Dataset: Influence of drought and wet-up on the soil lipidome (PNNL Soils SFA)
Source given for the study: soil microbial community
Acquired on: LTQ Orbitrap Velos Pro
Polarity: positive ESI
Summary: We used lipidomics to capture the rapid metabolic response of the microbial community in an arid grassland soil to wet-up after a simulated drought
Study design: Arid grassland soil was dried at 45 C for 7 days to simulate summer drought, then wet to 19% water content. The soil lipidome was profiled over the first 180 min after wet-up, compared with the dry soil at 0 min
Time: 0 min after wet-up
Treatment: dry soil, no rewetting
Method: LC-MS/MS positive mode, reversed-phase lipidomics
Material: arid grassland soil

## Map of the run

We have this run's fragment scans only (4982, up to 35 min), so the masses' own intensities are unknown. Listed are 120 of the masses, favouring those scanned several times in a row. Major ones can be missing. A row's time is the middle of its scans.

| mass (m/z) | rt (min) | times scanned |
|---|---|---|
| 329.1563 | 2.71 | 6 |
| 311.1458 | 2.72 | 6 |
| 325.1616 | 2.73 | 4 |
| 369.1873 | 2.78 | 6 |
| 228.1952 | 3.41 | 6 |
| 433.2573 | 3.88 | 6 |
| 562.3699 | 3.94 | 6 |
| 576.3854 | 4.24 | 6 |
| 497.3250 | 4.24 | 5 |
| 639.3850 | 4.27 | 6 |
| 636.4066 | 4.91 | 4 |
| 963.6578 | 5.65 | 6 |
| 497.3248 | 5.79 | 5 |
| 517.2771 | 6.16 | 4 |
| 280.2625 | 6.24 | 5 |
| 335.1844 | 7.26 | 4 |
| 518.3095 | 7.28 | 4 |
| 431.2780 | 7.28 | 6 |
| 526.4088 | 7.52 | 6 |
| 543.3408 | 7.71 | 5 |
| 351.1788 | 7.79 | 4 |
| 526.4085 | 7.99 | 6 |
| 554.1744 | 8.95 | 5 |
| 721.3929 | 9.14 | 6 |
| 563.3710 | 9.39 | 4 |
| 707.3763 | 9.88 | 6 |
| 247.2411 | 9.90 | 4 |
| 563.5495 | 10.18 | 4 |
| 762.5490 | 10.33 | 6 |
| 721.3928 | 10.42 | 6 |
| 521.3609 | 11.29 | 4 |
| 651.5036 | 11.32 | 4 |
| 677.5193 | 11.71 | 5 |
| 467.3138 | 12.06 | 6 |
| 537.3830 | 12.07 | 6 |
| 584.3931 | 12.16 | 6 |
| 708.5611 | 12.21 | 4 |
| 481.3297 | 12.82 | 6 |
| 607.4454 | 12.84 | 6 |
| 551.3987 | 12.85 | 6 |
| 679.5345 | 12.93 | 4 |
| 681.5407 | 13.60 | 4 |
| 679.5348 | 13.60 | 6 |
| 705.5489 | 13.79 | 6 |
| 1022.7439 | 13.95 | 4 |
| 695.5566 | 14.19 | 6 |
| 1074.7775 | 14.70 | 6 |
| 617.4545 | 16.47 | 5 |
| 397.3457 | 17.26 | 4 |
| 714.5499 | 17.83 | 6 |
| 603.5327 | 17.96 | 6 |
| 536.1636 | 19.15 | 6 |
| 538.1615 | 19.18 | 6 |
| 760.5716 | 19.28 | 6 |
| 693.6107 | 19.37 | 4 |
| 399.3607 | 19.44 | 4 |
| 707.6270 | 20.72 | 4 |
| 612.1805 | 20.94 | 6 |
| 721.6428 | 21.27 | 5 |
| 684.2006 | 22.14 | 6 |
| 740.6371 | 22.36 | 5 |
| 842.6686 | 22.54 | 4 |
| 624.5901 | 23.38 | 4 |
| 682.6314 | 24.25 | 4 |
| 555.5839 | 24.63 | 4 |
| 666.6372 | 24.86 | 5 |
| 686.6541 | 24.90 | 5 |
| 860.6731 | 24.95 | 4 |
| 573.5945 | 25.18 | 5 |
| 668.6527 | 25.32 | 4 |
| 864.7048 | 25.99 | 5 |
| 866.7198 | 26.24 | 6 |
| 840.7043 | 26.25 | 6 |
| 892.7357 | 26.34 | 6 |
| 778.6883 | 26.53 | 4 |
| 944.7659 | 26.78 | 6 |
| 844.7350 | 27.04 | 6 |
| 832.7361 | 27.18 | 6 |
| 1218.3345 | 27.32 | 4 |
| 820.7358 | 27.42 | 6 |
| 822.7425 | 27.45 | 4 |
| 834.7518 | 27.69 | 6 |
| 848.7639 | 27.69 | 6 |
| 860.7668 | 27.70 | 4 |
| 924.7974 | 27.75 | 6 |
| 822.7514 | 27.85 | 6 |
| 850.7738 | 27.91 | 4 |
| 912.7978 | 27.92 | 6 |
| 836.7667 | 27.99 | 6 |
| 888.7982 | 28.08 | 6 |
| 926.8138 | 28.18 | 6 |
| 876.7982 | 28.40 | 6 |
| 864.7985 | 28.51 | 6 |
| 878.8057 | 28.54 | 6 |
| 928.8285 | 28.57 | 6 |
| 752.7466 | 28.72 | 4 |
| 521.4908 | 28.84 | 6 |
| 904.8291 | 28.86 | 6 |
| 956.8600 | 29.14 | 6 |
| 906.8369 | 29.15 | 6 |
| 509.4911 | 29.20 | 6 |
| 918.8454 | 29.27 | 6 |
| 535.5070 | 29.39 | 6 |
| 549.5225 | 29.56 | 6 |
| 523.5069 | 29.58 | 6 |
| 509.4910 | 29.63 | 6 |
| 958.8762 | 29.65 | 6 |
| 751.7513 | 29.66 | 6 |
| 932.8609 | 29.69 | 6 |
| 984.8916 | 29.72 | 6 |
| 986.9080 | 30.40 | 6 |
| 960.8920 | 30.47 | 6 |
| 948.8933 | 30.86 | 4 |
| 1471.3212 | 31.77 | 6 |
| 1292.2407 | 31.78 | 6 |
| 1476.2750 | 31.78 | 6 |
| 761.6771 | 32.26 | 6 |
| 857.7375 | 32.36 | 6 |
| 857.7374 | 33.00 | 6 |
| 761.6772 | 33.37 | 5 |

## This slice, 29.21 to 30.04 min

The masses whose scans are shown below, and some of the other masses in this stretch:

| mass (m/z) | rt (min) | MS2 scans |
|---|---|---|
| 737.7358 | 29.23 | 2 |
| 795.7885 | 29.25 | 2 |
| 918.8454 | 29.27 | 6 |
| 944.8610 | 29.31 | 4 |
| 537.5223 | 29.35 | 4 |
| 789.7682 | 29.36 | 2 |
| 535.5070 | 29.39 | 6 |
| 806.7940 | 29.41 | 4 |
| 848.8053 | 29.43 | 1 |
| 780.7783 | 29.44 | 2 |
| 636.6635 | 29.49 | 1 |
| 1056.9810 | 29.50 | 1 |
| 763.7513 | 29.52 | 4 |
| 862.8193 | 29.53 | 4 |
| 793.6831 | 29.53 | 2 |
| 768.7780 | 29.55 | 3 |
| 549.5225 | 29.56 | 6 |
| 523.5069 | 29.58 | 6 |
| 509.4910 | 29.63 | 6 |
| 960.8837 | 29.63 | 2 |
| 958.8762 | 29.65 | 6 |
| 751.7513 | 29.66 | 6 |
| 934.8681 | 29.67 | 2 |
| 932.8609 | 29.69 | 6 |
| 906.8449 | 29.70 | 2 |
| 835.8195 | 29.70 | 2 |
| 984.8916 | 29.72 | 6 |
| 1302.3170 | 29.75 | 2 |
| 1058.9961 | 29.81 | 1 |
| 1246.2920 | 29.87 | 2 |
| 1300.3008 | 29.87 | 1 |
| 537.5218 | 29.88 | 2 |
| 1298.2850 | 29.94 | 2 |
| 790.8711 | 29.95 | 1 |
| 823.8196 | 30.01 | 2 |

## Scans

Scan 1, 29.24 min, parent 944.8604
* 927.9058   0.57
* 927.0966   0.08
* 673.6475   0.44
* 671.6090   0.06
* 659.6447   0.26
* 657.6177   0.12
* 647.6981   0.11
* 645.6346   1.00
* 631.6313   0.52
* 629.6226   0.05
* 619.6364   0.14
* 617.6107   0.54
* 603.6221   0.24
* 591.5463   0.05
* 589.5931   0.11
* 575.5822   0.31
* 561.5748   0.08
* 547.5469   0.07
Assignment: Tentative composition C60H114NO6+.

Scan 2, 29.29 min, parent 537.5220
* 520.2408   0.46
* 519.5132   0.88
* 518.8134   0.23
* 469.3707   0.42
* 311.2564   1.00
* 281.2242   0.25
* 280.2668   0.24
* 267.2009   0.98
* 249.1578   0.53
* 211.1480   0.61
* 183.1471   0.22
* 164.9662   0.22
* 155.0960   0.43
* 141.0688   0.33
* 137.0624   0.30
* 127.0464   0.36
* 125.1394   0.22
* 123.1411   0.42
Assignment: Tentative composition C35H69O3+.

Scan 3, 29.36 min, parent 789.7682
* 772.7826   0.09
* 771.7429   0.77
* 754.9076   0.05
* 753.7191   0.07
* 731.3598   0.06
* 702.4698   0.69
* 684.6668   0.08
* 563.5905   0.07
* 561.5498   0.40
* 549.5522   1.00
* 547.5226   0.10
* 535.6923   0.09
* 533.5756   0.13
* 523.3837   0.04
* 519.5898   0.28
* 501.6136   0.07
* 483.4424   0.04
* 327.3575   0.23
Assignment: Tentative composition C52H101O4+. This ion alone may not settle the call.

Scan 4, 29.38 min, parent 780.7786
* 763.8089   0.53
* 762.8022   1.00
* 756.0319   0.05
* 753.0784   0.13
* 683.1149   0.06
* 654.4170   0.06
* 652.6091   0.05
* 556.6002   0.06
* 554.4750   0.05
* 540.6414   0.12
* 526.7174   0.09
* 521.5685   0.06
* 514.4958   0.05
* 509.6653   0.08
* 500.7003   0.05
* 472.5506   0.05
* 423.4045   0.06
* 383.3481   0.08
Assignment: Tentative composition C50H102NO4+. This scan alone may not settle the call.

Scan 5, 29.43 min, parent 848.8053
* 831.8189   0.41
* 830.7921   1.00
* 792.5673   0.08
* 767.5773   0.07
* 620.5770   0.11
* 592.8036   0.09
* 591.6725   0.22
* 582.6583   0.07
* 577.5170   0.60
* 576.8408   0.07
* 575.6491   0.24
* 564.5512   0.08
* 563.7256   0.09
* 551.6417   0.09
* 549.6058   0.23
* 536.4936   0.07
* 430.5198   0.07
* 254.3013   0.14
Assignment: Tentative composition C54H106NO5+. Estimated probability 0.85.
Structure candidates for C54H105NO5 [M+H]+, most likely first:
- 0.05 CCCCCCCCCCCCCCCCCCCC(=O)OCCCCCCC=CCCCC(=O)NC(CO)C(O)CCCCCCCCCCCCCCCCCCC
- 0.04 CCCCCCCCCCCCCCCCCCCC(=O)OCCCCCCCCC=CCCCCCCCCCC(=O)NC(CO)C(O)CCCCCCCCCCC
- 0.04 CCCCCCCCCCCCCCCCCCCC(=O)OCCCCCCCCCC=CCCCCCCCC(=O)NC(CO)C(O)CCCCCCCCCCCC
- 0.04 CCCCCCCCCCCCCCCCCCCC(=O)OCCCCCCC=CCCCCCCCCCC(=O)NC(CO)C(O)CCCCCCCCCCCCC
- 0.83 other
Peak formulas, by exact mass:
- 575.6491 = C41H83+
- 577.5170 = C37H69O4+
- 830.7921 = C54H104NO4+ (loss of H2O)

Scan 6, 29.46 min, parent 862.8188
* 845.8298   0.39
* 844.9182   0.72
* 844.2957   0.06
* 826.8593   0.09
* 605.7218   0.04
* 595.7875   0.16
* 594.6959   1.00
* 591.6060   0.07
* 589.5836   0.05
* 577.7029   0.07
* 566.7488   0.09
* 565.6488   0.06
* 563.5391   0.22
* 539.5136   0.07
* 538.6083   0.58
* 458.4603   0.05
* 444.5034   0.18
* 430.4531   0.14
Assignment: Tentative composition C55H108NO5+.

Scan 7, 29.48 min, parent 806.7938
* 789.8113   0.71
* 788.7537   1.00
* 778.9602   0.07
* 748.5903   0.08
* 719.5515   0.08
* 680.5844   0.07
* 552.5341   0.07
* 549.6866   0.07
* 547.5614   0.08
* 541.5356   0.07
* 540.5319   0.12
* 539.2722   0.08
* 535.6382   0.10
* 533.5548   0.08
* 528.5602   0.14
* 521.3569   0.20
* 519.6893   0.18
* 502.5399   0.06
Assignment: Tentative composition C52H104NO4+. This scan alone may not settle the call.

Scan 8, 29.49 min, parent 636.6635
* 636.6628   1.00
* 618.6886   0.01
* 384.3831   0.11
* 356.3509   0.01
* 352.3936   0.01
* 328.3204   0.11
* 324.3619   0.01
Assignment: Tentative composition C42H86NO2+. Estimated probability 0.87.
Peak formulas, by exact mass:
- 324.3619 = C22H46N+
- 328.3204 = C20H42NO2+
- 352.3936 = C24H50N+
- 356.3509 = C22H46NO2+
- 384.3831 = C24H50NO2+
- 636.6628 = C42H86NO2+ precursor

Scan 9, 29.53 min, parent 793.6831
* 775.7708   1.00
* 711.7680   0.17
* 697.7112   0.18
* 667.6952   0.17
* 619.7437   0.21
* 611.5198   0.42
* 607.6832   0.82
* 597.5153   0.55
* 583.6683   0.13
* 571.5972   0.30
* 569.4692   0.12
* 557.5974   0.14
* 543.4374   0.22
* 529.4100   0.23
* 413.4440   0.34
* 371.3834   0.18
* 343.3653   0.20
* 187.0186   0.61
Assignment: The ion is C56H89O2+. This scan alone may not settle the call.

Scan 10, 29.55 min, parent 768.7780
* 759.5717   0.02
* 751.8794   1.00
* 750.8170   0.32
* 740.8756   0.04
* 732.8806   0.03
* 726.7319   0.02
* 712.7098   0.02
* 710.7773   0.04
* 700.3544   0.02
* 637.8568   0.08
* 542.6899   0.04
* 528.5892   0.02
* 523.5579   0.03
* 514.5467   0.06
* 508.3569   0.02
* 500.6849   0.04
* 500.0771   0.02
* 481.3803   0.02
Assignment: Tentative composition C49H102NO4+. This ion alone may not settle the call.

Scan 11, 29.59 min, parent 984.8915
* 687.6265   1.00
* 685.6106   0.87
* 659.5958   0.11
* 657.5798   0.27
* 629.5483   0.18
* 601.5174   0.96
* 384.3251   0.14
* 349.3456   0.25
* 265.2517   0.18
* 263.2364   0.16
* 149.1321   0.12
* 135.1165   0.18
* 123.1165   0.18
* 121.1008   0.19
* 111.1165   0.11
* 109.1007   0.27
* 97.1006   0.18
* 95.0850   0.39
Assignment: Lipid: TG 60:4 (C63H114O6, [M+NH4]+).
Peak formulas, by exact mass:
- 95.0850 = C7H11+
- 97.1006 = C7H13+
- 109.1007 = C8H13+
- 111.1165 = C8H15+
- 121.1008 = C9H13+
- 123.1165 = C9H15+
- 135.1165 = C10H15+
- 149.1321 = C11H17+
- 263.2364 = C18H31O+
- 265.2517 = C18H33O+
- 349.3456 = C24H45O+
- 384.3251 = C26H42NO+
- 601.5174 = C39H69O4+
- 629.5483 = C41H73O4+
- 657.5798 = C43H77O4+
- 659.5958 = C43H79O4+
- 685.6106 = C45H81O4+
- 687.6265 = C45H83O4+

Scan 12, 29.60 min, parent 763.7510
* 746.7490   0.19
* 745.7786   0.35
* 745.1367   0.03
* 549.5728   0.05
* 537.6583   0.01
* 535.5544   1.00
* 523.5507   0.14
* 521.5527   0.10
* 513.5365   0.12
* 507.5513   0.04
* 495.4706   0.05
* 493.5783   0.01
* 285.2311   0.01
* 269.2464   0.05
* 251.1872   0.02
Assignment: Tentative composition C50H99O4+. This scan alone may not settle the call.

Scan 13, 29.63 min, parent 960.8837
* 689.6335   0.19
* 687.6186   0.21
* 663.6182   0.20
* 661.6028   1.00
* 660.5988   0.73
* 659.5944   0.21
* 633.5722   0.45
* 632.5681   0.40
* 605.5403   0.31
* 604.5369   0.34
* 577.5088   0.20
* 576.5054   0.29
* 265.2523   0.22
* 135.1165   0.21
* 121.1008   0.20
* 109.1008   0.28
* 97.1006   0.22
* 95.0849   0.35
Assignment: Tentative composition C61H116NO6+. The selected precursor is its M+2 isotope peak.

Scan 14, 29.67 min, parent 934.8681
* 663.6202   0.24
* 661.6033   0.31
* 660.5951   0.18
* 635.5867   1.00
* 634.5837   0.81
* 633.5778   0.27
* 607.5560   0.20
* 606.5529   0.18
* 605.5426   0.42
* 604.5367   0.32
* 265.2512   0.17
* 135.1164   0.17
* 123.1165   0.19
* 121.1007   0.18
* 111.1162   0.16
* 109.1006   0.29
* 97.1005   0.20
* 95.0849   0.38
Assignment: Tentative composition C59H114NO6+. The selected precursor is its M+2 isotope peak.

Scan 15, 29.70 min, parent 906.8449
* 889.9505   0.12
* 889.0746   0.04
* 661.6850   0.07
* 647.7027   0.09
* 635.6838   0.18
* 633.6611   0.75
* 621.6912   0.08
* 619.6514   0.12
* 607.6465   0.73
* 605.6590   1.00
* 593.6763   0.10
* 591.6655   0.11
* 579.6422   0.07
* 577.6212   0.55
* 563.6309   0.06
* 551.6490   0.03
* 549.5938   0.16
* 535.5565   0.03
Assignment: Likely formula C57H108O6 ([M+NH4]+, ion C57H112NO6+).

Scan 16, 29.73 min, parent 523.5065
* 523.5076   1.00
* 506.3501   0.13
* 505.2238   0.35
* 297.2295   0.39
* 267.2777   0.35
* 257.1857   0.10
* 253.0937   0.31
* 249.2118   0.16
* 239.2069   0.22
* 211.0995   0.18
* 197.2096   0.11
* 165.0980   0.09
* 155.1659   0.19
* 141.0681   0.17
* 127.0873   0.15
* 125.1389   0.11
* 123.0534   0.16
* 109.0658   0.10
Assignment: Tentative composition C34H67O3+. This scan alone may not settle the call. Some main peaks are unassigned, so the spectrum may be mixed.

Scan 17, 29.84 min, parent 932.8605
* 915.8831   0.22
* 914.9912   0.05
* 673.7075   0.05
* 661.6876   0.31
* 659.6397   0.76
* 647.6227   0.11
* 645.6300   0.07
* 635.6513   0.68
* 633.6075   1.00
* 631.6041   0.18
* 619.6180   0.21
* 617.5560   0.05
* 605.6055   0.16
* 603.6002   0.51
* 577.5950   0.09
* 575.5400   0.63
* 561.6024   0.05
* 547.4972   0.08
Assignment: Tentative composition C59H114NO6+.

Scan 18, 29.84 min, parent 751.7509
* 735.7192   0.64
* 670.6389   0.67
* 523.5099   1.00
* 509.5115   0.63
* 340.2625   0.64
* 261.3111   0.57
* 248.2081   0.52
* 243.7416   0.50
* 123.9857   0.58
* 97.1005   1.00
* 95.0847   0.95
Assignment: Tentative composition C49H99O4+.

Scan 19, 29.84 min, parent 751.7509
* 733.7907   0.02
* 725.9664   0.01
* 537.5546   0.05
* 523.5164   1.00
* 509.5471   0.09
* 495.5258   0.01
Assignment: Tentative composition C49H99O4+. This scan alone may not settle the call. Some main peaks are unassigned, so the spectrum may be mixed.

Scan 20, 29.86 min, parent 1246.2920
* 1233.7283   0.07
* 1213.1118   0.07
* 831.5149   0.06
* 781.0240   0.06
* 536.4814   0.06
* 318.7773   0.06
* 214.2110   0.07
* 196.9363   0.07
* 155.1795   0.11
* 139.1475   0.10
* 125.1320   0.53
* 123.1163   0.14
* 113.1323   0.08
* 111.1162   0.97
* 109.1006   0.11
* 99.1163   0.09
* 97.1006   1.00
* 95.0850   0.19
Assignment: Small ions: 155.1795 C11H23+, 139.1475 C10H19+, 125.1320 C9H17+, 123.1163 C9H15+, 113.1323 C8H17+, 111.1162 C8H15+, 109.1006 C8H13+, 99.1163 C7H15+, 97.1006 C7H13+, 95.0850 C7H11+.

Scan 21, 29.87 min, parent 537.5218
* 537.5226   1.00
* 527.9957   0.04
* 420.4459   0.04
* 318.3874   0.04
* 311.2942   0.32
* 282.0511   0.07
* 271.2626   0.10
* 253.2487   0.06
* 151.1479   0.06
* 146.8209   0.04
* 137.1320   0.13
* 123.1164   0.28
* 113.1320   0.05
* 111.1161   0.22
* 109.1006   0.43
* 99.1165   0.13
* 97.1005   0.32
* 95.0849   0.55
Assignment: Formula candidates: C35H69O3+ 0.83. If right, neutral C35H68O3, [M+H]+. Under C35H69O3+: fragment formulas: 311.2942 C20H39O2+, 271.2626 C17H35O2+, 151.1479 C11H19+, 137.1320 C10H17+, 123.1164 C9H15+, 113.1320 C8H17+, 111.1161 C8H15+, 109.1006 C8H13+, 99.1165 C7H15+, 97.1005 C7H13+, 95.0849 C7H11+.

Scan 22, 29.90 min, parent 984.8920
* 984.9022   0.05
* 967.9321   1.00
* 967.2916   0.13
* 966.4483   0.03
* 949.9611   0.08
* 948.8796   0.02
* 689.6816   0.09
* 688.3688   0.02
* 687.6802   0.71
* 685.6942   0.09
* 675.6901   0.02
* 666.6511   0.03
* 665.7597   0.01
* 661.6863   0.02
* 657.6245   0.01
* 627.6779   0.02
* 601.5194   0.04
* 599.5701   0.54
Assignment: Tentative composition C63H118NO6+. Some main peaks are unassigned, so the spectrum may be mixed.

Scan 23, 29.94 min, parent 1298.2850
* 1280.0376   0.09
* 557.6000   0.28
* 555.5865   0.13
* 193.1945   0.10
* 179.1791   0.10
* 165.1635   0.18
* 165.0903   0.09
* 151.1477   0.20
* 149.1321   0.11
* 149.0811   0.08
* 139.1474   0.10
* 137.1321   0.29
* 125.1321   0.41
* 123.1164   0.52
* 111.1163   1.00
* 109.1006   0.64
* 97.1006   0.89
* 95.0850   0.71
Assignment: Small ions: 165.1635 C12H21+, 151.1477 C11H19+, 149.1321 C11H17+, 139.1474 C10H19+, 137.1321 C10H17+, 125.1321 C9H17+, 123.1164 C9H15+, 111.1163 C8H15+, 109.1006 C8H13+, 97.1006 C7H13+, 95.0850 C7H11+.

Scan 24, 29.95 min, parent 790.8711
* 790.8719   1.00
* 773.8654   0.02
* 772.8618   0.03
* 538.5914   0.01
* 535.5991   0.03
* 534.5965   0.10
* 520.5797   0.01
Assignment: [M+H]+ of C54H111NO; a weak lead is N,N-dioctadecyloctadecan-1-amine oxide, CCCCCCCCCCCCCCCCCC[N+]([O-])(CCCCCCCCCCCCCCCCCC)CCCCCCCCCCCCCCCCCC or something close to it. Estimated probability 0.60.
Peak formulas, by exact mass:
- 520.5797 = C36H74N+
- 534.5965 = C37H76N+
- 538.5914 = C36H76NO+
- 772.8618 = C54H110N+ (loss of H2O)
- 790.8719 = C54H112NO+ precursor

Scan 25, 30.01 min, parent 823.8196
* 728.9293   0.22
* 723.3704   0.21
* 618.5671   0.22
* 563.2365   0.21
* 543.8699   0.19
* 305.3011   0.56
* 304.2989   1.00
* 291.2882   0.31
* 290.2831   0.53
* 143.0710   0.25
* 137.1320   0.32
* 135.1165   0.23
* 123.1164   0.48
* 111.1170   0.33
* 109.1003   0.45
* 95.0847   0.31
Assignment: Tentative composition C52H107N2O4+. This scan alone may not settle the call. Estimated probability 0.76.
Peak formulas, by exact mass:
- 95.0847 = C7H11+
- 109.1003 = C8H13+
- 111.1170 = C8H15+
- 123.1164 = C9H15+
- 135.1165 = C10H15+
- 137.1320 = C10H17+
- 290.2831 = C20H36N+
- 304.2989 = C21H38N+

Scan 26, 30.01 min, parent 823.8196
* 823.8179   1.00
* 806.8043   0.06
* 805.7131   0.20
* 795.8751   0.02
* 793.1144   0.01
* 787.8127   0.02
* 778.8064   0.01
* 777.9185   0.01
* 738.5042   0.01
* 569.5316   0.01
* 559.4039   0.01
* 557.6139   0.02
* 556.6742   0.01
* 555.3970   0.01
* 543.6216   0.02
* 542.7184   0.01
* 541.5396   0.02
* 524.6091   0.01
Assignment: Tentative composition C52H107N2O4+. This scan alone may not settle the call.

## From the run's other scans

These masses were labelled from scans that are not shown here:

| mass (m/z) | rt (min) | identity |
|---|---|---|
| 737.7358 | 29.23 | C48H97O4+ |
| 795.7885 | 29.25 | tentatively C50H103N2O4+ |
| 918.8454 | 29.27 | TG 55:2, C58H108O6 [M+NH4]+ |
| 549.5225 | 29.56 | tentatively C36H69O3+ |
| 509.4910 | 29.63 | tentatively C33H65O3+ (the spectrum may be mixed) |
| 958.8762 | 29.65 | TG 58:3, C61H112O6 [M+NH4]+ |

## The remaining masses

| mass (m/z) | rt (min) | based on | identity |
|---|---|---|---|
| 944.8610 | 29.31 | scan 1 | tentatively C60H114NO6+ |
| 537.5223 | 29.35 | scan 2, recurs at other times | tentatively C35H69O3+ (perhaps background, or a peak's tail) |
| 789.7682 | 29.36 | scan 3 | tentatively C52H101O4+ |
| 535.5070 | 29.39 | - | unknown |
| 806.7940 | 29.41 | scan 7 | tentatively C52H104NO4+ |
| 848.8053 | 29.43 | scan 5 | tentatively C54H106NO5+ |
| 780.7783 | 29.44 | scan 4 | tentatively C50H102NO4+ |
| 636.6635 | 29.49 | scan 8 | tentatively C42H86NO2+ |
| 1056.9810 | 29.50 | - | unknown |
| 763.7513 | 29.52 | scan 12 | tentatively C50H99O4+ |
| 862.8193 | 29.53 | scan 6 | tentatively C55H108NO5+ |
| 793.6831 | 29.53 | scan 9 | probably C56H89O2+ |
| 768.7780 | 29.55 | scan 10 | tentatively C49H102NO4+ |
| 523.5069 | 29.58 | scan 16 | tentatively C34H67O3+ (the spectrum may be mixed) |
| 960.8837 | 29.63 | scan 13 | perhaps an isotope peak of C61H116NO6+ |
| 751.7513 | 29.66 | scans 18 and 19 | tentatively C49H99O4+ |
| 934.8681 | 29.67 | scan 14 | perhaps an isotope peak of C59H114NO6+ |
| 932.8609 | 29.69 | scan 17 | tentatively C59H114NO6+ |
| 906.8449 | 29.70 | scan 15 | probably C57H108O6 [M+NH4]+ |
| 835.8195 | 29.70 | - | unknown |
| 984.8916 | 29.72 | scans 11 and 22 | TG 60:4, C63H114O6 [M+NH4]+ |
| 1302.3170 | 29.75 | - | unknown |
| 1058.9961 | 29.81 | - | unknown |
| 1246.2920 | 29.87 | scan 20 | unknown |
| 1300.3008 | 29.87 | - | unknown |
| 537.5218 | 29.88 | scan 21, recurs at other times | unknown (perhaps background, or a peak's tail) |
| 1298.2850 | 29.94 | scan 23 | unknown |
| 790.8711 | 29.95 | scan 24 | tentatively N,N-dioctadecyloctadecan-1-amine oxide or an isomer, C54H111NO [M+H]+, usually a lab contaminant |
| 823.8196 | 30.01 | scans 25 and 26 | tentatively C52H107N2O4+ |